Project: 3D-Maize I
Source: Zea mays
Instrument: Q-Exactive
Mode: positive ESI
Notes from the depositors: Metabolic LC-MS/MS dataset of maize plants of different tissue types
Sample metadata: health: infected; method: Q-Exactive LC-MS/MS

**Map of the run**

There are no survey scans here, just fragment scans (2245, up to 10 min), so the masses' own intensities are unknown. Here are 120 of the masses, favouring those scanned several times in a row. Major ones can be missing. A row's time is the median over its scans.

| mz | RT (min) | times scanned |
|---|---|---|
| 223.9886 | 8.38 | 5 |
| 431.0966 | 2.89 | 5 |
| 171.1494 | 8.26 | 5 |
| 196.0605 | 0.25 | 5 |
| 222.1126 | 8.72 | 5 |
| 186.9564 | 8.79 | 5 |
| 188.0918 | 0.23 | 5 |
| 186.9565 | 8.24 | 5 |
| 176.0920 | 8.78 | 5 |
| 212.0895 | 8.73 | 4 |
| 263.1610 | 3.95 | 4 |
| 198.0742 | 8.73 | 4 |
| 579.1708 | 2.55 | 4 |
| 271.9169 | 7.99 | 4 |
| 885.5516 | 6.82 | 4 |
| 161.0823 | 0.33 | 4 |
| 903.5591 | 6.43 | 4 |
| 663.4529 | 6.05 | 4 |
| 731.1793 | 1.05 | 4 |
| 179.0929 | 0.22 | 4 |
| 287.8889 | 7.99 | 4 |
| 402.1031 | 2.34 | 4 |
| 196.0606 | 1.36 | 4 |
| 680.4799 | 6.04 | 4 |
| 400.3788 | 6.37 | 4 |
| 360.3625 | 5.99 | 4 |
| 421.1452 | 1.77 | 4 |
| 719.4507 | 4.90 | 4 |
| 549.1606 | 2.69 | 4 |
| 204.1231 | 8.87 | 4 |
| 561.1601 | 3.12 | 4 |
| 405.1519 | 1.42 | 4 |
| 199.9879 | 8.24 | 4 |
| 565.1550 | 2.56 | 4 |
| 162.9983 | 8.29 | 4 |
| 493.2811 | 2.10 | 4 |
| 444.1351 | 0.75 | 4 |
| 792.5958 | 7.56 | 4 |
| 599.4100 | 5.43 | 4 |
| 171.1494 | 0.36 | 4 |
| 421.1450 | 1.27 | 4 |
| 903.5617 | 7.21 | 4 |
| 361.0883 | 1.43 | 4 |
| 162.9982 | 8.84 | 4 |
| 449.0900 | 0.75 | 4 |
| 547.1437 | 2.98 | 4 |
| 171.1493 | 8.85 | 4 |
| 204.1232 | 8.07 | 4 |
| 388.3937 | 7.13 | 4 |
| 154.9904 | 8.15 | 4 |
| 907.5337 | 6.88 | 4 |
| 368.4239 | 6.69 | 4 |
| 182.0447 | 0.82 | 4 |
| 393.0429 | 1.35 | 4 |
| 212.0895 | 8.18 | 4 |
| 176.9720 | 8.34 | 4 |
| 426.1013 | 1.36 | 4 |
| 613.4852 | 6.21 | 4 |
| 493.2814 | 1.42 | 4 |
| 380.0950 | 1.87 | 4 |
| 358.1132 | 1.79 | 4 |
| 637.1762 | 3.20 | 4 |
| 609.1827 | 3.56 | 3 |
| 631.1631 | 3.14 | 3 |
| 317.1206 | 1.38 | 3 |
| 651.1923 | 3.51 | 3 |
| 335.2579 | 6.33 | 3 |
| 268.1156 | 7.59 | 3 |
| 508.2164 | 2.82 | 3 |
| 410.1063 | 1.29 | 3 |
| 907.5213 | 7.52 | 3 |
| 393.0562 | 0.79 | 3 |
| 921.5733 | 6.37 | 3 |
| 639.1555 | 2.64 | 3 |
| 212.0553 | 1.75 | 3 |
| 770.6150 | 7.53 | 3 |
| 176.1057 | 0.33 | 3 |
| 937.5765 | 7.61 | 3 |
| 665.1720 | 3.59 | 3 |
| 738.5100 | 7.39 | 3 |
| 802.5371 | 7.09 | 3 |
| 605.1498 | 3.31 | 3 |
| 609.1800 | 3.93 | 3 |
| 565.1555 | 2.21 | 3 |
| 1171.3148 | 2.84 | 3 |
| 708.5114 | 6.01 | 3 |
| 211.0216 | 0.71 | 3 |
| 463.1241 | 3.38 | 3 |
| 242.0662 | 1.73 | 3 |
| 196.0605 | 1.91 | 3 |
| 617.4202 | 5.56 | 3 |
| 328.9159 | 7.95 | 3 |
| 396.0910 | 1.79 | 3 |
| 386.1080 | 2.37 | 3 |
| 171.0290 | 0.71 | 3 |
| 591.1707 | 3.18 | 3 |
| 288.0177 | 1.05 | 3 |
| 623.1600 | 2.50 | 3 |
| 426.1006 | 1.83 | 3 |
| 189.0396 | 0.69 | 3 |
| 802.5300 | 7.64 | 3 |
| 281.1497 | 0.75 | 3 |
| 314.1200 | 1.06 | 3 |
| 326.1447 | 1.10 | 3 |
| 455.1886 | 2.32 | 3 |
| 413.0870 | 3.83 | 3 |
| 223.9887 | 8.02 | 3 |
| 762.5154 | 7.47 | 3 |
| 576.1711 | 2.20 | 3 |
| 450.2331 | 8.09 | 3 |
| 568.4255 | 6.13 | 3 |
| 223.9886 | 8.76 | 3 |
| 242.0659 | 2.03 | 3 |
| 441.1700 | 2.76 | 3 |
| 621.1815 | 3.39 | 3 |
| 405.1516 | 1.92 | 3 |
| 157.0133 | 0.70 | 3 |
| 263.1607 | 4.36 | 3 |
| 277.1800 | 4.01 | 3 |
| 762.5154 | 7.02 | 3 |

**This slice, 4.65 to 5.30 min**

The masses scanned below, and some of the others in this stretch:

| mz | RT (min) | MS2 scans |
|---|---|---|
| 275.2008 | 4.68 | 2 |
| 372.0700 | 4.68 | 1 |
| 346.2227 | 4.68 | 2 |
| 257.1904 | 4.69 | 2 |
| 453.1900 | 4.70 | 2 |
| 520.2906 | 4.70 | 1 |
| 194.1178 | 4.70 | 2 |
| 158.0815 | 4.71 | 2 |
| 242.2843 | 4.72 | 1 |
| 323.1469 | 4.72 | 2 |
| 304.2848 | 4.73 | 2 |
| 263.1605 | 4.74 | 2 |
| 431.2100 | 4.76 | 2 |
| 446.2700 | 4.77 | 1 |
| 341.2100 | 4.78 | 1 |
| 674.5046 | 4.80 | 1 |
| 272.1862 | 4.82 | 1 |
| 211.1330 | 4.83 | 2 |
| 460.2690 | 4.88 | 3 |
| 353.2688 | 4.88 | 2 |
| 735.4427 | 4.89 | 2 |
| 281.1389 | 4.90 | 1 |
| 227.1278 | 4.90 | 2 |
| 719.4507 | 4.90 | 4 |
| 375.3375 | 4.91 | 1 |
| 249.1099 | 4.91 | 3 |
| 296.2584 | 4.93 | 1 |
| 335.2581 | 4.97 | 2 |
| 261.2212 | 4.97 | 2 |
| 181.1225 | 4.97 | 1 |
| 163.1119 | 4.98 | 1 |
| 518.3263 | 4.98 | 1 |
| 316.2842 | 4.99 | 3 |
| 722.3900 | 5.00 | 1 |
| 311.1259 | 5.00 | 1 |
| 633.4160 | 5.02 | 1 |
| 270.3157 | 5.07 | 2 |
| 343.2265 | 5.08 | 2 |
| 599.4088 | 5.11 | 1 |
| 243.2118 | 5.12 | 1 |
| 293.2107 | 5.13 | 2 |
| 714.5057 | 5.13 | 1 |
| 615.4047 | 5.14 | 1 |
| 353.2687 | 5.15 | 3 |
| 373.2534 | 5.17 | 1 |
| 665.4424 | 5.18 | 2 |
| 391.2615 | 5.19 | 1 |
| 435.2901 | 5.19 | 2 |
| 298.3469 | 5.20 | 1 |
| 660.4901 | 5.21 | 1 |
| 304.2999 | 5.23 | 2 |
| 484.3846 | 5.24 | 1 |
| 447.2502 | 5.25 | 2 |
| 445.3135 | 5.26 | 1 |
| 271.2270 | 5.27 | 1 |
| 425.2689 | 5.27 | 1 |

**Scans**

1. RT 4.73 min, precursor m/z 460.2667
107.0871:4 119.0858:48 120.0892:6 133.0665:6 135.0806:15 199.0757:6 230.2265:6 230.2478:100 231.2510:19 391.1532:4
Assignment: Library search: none. No formula scored well. By mass alone: 135.0806 C9H11O+, 119.0858 C9H11+.

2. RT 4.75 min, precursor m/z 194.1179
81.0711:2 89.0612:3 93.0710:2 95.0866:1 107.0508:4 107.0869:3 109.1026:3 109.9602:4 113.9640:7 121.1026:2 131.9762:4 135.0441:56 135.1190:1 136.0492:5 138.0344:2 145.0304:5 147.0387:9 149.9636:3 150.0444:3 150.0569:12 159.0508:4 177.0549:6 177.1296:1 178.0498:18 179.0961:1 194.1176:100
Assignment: The ion is C11H16NO2+. This scan alone may not settle the call.
Annotated peaks:
- 194.1176 = precursor
- 135.0441 = C8H7O2+

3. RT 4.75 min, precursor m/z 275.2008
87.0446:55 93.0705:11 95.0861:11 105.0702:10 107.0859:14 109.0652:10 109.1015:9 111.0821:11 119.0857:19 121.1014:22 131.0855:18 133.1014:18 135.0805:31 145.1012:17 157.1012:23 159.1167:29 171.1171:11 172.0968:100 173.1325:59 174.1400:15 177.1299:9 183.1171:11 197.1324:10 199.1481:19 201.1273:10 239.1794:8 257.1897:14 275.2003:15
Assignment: Ion C18H27O2+, likely [M+H]+ of C18H26O2; structure open.
Annotated peaks:
- 275.2003 = precursor
- 257.1897 = C18H25O+
- 239.1794 = C18H23+
- 201.1273 = C14H17O+
- 199.1481 = C15H19+
- 197.1324 = C15H17+
- 174.1400 = C13H18+•
- 173.1325 = C13H17+
- 171.1171 = C13H15+
- 159.1167 = C12H15+
- 157.1012 = C12H13+
- 145.1012 = C11H13+
- 135.0805 = C9H11O+
- 133.1014 = C10H13+
- 131.0855 = C10H11+
- 121.1014 = C9H13+
- 119.0857 = C9H11+
- 109.1015 = C8H13+
- 109.0652 = C7H9O+
- 107.0859 = C8H11+
- 105.0702 = C8H9+
- 95.0861 = C7H11+
- 93.0705 = C7H9+
- 87.0446 = C4H7O2+

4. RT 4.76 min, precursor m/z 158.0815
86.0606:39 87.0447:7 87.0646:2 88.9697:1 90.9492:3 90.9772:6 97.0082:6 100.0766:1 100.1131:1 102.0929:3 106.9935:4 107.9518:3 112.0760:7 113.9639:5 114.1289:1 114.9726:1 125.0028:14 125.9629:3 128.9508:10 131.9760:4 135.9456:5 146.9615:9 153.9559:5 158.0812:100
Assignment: Likely inorganic or metal-containing ion. This scan alone may not settle the call.

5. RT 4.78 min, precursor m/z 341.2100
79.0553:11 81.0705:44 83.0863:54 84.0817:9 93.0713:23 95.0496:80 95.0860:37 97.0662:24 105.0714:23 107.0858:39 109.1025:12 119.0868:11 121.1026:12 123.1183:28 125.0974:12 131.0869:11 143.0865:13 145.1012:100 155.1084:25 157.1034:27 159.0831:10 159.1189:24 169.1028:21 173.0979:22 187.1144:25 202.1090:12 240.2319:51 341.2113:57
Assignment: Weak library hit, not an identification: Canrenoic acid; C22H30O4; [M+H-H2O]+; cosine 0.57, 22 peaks. No formula scored well. By mass alone: 145.1012 C11H13+, 107.0858 C8H11+, 95.0860 C7H11+, 95.0496 C6H7O+, 83.0863 C6H11+, 81.0705 C6H9+.

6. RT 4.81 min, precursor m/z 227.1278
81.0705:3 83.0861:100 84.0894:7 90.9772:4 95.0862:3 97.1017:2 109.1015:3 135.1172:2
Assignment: [M+H]+ of C12H18O4; a weak lead is 1,6-Bis(acryloyloxy)hexane, C=CC(=O)OCCCCCCOC(=O)C=C or something close to it.
Annotated peaks:
- 83.0861 = C6H11+
Ranked candidates for C12H18O4 [M+H]+:
- 1,6-Bis(acryloyloxy)hexane, C=CC(=O)OCCCCCCOC(=O)C=C (47%)
- (3-methyl-5-prop-2-enoyloxypentyl) prop-2-enoate, C=CC(=O)OCCC(C)CCOC(=O)C=C (8%)
- 5-prop-2-enoyloxyhexyl prop-2-enoate, C=CC(=O)OCCCCC(C)OC(=O)C=C (4%)
- 2-prop-2-enoyloxyhexyl prop-2-enoate, C=CC(=O)OCC(CCCC)OC(=O)C=C (4%)
- other (37%)

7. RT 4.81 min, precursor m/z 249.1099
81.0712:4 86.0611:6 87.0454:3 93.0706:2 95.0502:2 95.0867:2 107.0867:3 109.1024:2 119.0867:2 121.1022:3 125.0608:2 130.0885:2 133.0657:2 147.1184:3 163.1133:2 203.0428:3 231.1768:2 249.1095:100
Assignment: Appears at about the same time as scan 6, and together they fit one molecule, C12H18O4, as [M+H]+ there and [M+Na]+ here. The ion is then C12H18NaO4+.

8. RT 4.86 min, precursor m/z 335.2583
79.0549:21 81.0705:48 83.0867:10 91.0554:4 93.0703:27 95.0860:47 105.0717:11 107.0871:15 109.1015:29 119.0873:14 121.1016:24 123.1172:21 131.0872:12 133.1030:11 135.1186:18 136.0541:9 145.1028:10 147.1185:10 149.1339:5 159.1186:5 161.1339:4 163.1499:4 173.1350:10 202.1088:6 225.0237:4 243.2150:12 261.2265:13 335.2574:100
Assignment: The ion is C21H35O3+. This scan alone may not settle the call.
Annotated peaks:
- 335.2574 = precursor
- 123.1172 = C9H15+
- 121.1016 = C9H13+
- 109.1015 = C8H13+
- 95.0860 = C7H11+
- 93.0703 = C7H9+
- 81.0705 = C6H9+
- 79.0549 = C6H7+

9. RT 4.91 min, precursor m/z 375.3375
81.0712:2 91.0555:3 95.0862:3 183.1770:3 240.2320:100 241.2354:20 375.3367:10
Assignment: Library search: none. Tentative formulas, best first: C24H43N2O+, score 0.54. The first would be C24H42N2O as [M+H]+.

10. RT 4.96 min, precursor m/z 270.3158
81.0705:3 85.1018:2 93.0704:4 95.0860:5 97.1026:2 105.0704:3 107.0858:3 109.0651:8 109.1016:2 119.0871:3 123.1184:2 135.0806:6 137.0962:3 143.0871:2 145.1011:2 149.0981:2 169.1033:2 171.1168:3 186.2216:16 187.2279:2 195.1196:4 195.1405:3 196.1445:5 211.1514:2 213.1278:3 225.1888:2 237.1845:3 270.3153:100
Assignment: The ion is C18H40N+.

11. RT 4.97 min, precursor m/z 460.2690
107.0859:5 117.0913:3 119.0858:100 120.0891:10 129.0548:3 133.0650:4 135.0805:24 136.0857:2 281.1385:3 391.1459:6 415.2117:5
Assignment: Ion C26H38NO6+, likely [M+NH4]+ of C26H34O6; structure open. This scan alone may not settle the call.
Annotated peaks:
- 415.2117 = C24H31O6+
- 135.0805 = C9H11O+
- 119.0858 = C9H11+
- 107.0859 = C8H11+

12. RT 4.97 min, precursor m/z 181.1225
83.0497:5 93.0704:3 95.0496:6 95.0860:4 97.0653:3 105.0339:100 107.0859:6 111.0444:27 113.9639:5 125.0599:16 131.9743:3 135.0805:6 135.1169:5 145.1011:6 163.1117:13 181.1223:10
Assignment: Ion C11H17O2+, likely [M+H]+ of C11H16O2; structure open. Much of the strong signal is not assigned to this ion.

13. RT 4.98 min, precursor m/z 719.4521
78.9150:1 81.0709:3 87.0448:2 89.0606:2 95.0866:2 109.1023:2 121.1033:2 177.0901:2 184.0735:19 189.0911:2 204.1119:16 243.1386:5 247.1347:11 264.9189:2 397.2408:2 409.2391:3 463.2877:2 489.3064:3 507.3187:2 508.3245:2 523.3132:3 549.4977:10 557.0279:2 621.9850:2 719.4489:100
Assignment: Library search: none. No formula scored well. By mass alone: 89.0606 C4H9O2+, 87.0448 C4H7O2+.

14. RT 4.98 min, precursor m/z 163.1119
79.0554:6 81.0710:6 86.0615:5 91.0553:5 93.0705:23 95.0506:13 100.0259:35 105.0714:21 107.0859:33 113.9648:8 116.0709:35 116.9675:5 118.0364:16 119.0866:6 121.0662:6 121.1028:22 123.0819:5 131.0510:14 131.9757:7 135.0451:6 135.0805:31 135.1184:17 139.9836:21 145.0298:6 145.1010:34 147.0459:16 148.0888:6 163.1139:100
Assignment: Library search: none. No formula scored well. Losses from the precursor: H2O to 145.1010, C2H4 to 135.0805, C3H6 to 121.0662, C5H8 to 95.0506. By mass alone: 145.1010 C11H13+, 135.0805 C9H11O+, 107.0859 C8H11+, 93.0705 C7H9+.

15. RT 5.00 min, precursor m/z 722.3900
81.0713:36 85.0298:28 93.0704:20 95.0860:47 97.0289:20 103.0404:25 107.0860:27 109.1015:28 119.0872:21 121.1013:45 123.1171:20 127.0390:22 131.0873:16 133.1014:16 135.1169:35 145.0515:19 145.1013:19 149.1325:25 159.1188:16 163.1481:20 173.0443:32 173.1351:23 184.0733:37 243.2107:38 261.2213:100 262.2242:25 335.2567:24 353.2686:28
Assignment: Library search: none. No formula scored well. By mass alone: 163.1481 C12H19+, 149.1325 C11H17+, 145.1013 C11H13+, 135.1169 C10H15+, 133.1014 C10H13+, 127.0390 C6H7O3+, 123.1171 C9H15+, 121.1013 C9H13+, 109.1015 C8H13+, 107.0860 C8H11+, 97.0289 C5H5O2+, 95.0860 C7H11+, 93.0704 C7H9+.

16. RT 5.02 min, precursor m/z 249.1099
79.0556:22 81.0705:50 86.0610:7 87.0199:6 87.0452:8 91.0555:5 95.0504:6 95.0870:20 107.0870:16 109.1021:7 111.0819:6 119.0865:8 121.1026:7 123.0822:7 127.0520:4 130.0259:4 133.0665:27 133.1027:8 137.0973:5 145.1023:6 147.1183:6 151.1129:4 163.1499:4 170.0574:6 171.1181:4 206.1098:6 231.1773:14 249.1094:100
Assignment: This mass peaks at the same time as that of scan 6, and together they fit one molecule, C12H18O4, as [M+H]+ there and [M+Na]+ here. So this ion is probably C12H18NaO4+.

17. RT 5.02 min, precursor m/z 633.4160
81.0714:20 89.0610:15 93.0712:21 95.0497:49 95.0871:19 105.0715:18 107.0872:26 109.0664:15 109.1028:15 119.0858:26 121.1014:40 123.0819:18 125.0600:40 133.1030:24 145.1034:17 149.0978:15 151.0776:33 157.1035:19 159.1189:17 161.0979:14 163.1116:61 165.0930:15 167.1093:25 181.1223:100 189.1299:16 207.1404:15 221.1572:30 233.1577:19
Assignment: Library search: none. No formula scored well. By mass alone: 125.0600 C7H9O2+, 121.1014 C9H13+, 119.0858 C9H11+, 95.0497 C6H7O+.

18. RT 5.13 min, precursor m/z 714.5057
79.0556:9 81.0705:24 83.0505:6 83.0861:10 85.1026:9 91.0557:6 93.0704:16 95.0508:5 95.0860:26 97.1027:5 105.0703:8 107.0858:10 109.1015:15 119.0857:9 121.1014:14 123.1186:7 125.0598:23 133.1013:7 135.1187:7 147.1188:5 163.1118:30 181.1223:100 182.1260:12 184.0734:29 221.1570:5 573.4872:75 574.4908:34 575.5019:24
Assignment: The ion is C39H73NO8P+. Likely class: Glycerophospholipids. This scan alone may not settle the call.
Annotated peaks:
- 575.5019 = C37H67O4+
- 573.4872 = C37H65O4+
- 184.0734 = C5H15NO4P+
- 181.1223 = C11H17O2+
- 163.1118 = C11H15O+
- 133.1013 = C10H13+
- 125.0598 = C7H9O2+
- 121.1014 = C9H13+
- 119.0857 = C9H11+
- 109.1015 = C8H13+
- 107.0858 = C8H11+
- 105.0703 = C8H9+
- 95.0860 = C7H11+
- 93.0704 = C7H9+
- 83.0861 = C6H11+
- 81.0705 = C6H9+

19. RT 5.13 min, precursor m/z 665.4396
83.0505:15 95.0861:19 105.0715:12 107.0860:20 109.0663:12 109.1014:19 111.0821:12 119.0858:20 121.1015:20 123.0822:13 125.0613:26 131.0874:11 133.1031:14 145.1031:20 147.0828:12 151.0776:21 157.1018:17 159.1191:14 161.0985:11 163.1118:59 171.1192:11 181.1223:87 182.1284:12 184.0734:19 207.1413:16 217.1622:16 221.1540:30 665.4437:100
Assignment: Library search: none. No formula scored well. By mass alone: 157.1018 C12H13+, 121.1015 C9H13+, 119.0858 C9H11+, 109.1014 C8H13+, 107.0860 C8H11+, 95.0861 C7H11+.

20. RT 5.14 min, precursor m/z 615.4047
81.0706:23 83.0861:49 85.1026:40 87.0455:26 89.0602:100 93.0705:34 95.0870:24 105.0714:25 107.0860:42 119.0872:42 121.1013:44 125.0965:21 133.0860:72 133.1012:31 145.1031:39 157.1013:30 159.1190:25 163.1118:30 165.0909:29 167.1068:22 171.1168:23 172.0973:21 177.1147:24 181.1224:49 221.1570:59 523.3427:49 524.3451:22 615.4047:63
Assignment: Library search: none. No formula scored well. By mass alone: 172.0973 C8H14NO3+, 171.1168 C13H15+, 157.1013 C12H13+, 133.1012 C10H13+, 133.0860 C6H13O3+, 125.0965 C8H13O+, 121.1013 C9H13+, 107.0860 C8H11+, 93.0705 C7H9+, 89.0602 C4H9O2+, 83.0861 C6H11+, 81.0706 C6H9+. Possible markers: 133.0860 (polyethylene glycol unit), 89.0602 (polyethylene glycol unit).

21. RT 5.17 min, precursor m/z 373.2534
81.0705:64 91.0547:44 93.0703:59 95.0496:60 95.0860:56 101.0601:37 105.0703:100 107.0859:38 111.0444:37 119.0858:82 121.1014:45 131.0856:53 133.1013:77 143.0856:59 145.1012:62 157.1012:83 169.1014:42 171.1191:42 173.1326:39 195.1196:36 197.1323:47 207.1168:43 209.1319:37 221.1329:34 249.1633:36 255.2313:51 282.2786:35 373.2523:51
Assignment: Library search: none. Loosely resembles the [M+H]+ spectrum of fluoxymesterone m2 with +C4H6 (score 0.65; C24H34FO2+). Tentative formulas, best first: C27H33O+, score 0.71. Under C27H33O+: assigned ions: 249.1633 C19H21+, 221.1329 C17H17+, 209.1319 C16H17+, 207.1168 C16H15+, 197.1323 C15H17+, 173.1326 C13H17+, 169.1014 C13H13+, 157.1012 C12H13+, 145.1012 C11H13+, 143.0856 C11H11+, 133.1013 C10H13+, 131.0856 C10H11+, 121.1014 C9H13+, 119.0858 C9H11+, 107.0859 C8H11+, 105.0703 C8H9+, 95.0860 C7H11+, 95.0496 C6H7O+, 93.0703 C7H9+, 91.0547 C7H7+, 81.0705 C6H9+.

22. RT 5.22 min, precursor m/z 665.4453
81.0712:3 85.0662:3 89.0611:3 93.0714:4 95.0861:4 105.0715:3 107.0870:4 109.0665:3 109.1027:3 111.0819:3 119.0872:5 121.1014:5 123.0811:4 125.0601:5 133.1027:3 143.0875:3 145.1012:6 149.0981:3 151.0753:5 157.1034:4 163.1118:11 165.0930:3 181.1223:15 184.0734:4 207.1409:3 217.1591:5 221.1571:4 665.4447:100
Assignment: The ion is C32H66NaO12+. Another ion of the same compound would help confirm this.

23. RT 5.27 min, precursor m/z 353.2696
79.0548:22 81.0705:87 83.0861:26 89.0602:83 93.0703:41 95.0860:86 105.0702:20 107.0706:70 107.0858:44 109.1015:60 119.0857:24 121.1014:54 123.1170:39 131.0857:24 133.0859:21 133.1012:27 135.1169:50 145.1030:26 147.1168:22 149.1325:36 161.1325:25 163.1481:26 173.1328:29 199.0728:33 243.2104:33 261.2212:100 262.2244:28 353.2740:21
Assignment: Tentatively the lipid MG 18:3 (C21H36O4, [M+H]+).
Annotated peaks:
- 261.2212 = C18H29O+
- 243.2104 = C18H27+
- 173.1328 = C13H17+
- 163.1481 = C12H19+
- 161.1325 = C12H17+
- 149.1325 = C11H17+
- 147.1168 = C11H15+
- 135.1169 = C10H15+
- 133.1012 = C10H13+
- 131.0857 = C10H11+
- 123.1170 = C9H15+
- 121.1014 = C9H13+
- 119.0857 = C9H11+
- 109.1015 = C8H13+
- 107.0858 = C8H11+
- 107.0706 = C4H11O3+
- 105.0702 = C8H9+
- 95.0860 = C7H11+
- 93.0703 = C7H9+
- 83.0861 = C6H11+
- 81.0705 = C6H9+
- 79.0548 = C6H7+

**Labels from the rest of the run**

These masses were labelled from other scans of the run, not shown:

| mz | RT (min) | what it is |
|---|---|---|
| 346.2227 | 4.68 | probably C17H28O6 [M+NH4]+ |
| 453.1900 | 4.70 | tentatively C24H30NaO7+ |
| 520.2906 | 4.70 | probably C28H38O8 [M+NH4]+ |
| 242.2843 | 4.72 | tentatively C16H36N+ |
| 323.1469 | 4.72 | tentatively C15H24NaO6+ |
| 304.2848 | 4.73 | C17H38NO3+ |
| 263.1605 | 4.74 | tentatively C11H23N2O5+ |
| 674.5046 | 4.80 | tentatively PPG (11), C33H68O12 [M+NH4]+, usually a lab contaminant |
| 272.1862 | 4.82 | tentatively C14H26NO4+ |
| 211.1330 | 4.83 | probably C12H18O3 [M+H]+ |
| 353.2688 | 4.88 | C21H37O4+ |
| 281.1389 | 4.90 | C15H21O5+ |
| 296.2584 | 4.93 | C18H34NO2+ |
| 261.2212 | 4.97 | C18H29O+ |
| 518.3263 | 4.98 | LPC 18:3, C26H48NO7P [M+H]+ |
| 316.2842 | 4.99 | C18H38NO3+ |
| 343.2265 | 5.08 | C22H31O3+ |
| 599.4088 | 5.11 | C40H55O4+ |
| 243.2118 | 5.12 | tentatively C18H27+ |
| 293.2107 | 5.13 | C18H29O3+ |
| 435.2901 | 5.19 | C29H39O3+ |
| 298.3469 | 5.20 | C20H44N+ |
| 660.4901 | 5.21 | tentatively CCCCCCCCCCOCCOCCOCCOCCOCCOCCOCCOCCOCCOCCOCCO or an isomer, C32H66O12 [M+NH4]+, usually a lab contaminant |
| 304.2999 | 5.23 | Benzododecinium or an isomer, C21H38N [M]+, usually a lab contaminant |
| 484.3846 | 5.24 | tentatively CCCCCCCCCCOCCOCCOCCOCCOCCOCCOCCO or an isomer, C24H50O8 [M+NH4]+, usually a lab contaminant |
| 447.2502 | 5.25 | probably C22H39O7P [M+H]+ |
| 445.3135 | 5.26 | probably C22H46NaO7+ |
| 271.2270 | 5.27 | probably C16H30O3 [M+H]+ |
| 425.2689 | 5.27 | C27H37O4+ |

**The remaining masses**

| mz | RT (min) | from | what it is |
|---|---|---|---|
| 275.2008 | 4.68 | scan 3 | probably C18H26O2 [M+H]+ |
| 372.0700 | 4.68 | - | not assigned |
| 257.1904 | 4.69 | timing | probably [M+H-H2O]+ of the molecule that gives 275.2008 (C18H26O2) |
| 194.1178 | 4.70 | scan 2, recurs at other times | probably C11H16NO2+ (perhaps background, or a peak's tail) |
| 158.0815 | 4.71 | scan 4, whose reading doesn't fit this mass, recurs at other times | not assigned (perhaps background, or a peak's tail) |
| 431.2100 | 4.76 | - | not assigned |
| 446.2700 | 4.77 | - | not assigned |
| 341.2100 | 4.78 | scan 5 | not assigned |
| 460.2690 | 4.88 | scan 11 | probably C26H34O6 [M+NH4]+ |
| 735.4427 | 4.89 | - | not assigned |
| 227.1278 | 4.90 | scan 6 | tentatively 1,6-Bis(acryloyloxy)hexane or an isomer, C12H18O4 [M+H]+, usually a lab contaminant |
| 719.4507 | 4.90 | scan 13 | not assigned |
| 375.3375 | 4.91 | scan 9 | not assigned |
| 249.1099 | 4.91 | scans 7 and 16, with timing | probably [M+Na]+ of the molecule that gives 227.1278 (tentatively 1,6-Bis(acryloyloxy)hexane or an isomer), usually a lab contaminant |
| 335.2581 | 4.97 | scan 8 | probably C21H35O3+ |
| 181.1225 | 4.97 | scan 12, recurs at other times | probably C11H16O2 [M+H]+ (the spectrum may be mixed) (perhaps background, or a peak's tail) |
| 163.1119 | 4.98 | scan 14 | not assigned |
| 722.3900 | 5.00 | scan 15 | not assigned |
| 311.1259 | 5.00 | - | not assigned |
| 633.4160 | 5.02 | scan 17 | not assigned |
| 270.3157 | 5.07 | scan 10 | probably C18H40N+ |
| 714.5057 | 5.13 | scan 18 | probably C39H73NO8P+ |
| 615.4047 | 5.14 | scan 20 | not assigned |
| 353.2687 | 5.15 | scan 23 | tentatively MG 18:3, C21H36O4 [M+H]+ |
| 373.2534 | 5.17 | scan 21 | not assigned |
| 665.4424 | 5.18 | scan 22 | probably C32H66NaO12+ |
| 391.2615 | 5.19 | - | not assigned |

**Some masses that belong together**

- At 4.68 min, 2 masses probably come from one molecule, C18H26O2: 275.2008 [M+H]+ and 257.1904 [M+H-H2O]+.
- At 4.90 min, 2 masses probably come from one molecule, tentatively 1,6-Bis(acryloyloxy)hexane or an isomer (C12H18O4), usually a lab contaminant: 227.1278 [M+H]+ and 249.1099 [M+Na]+.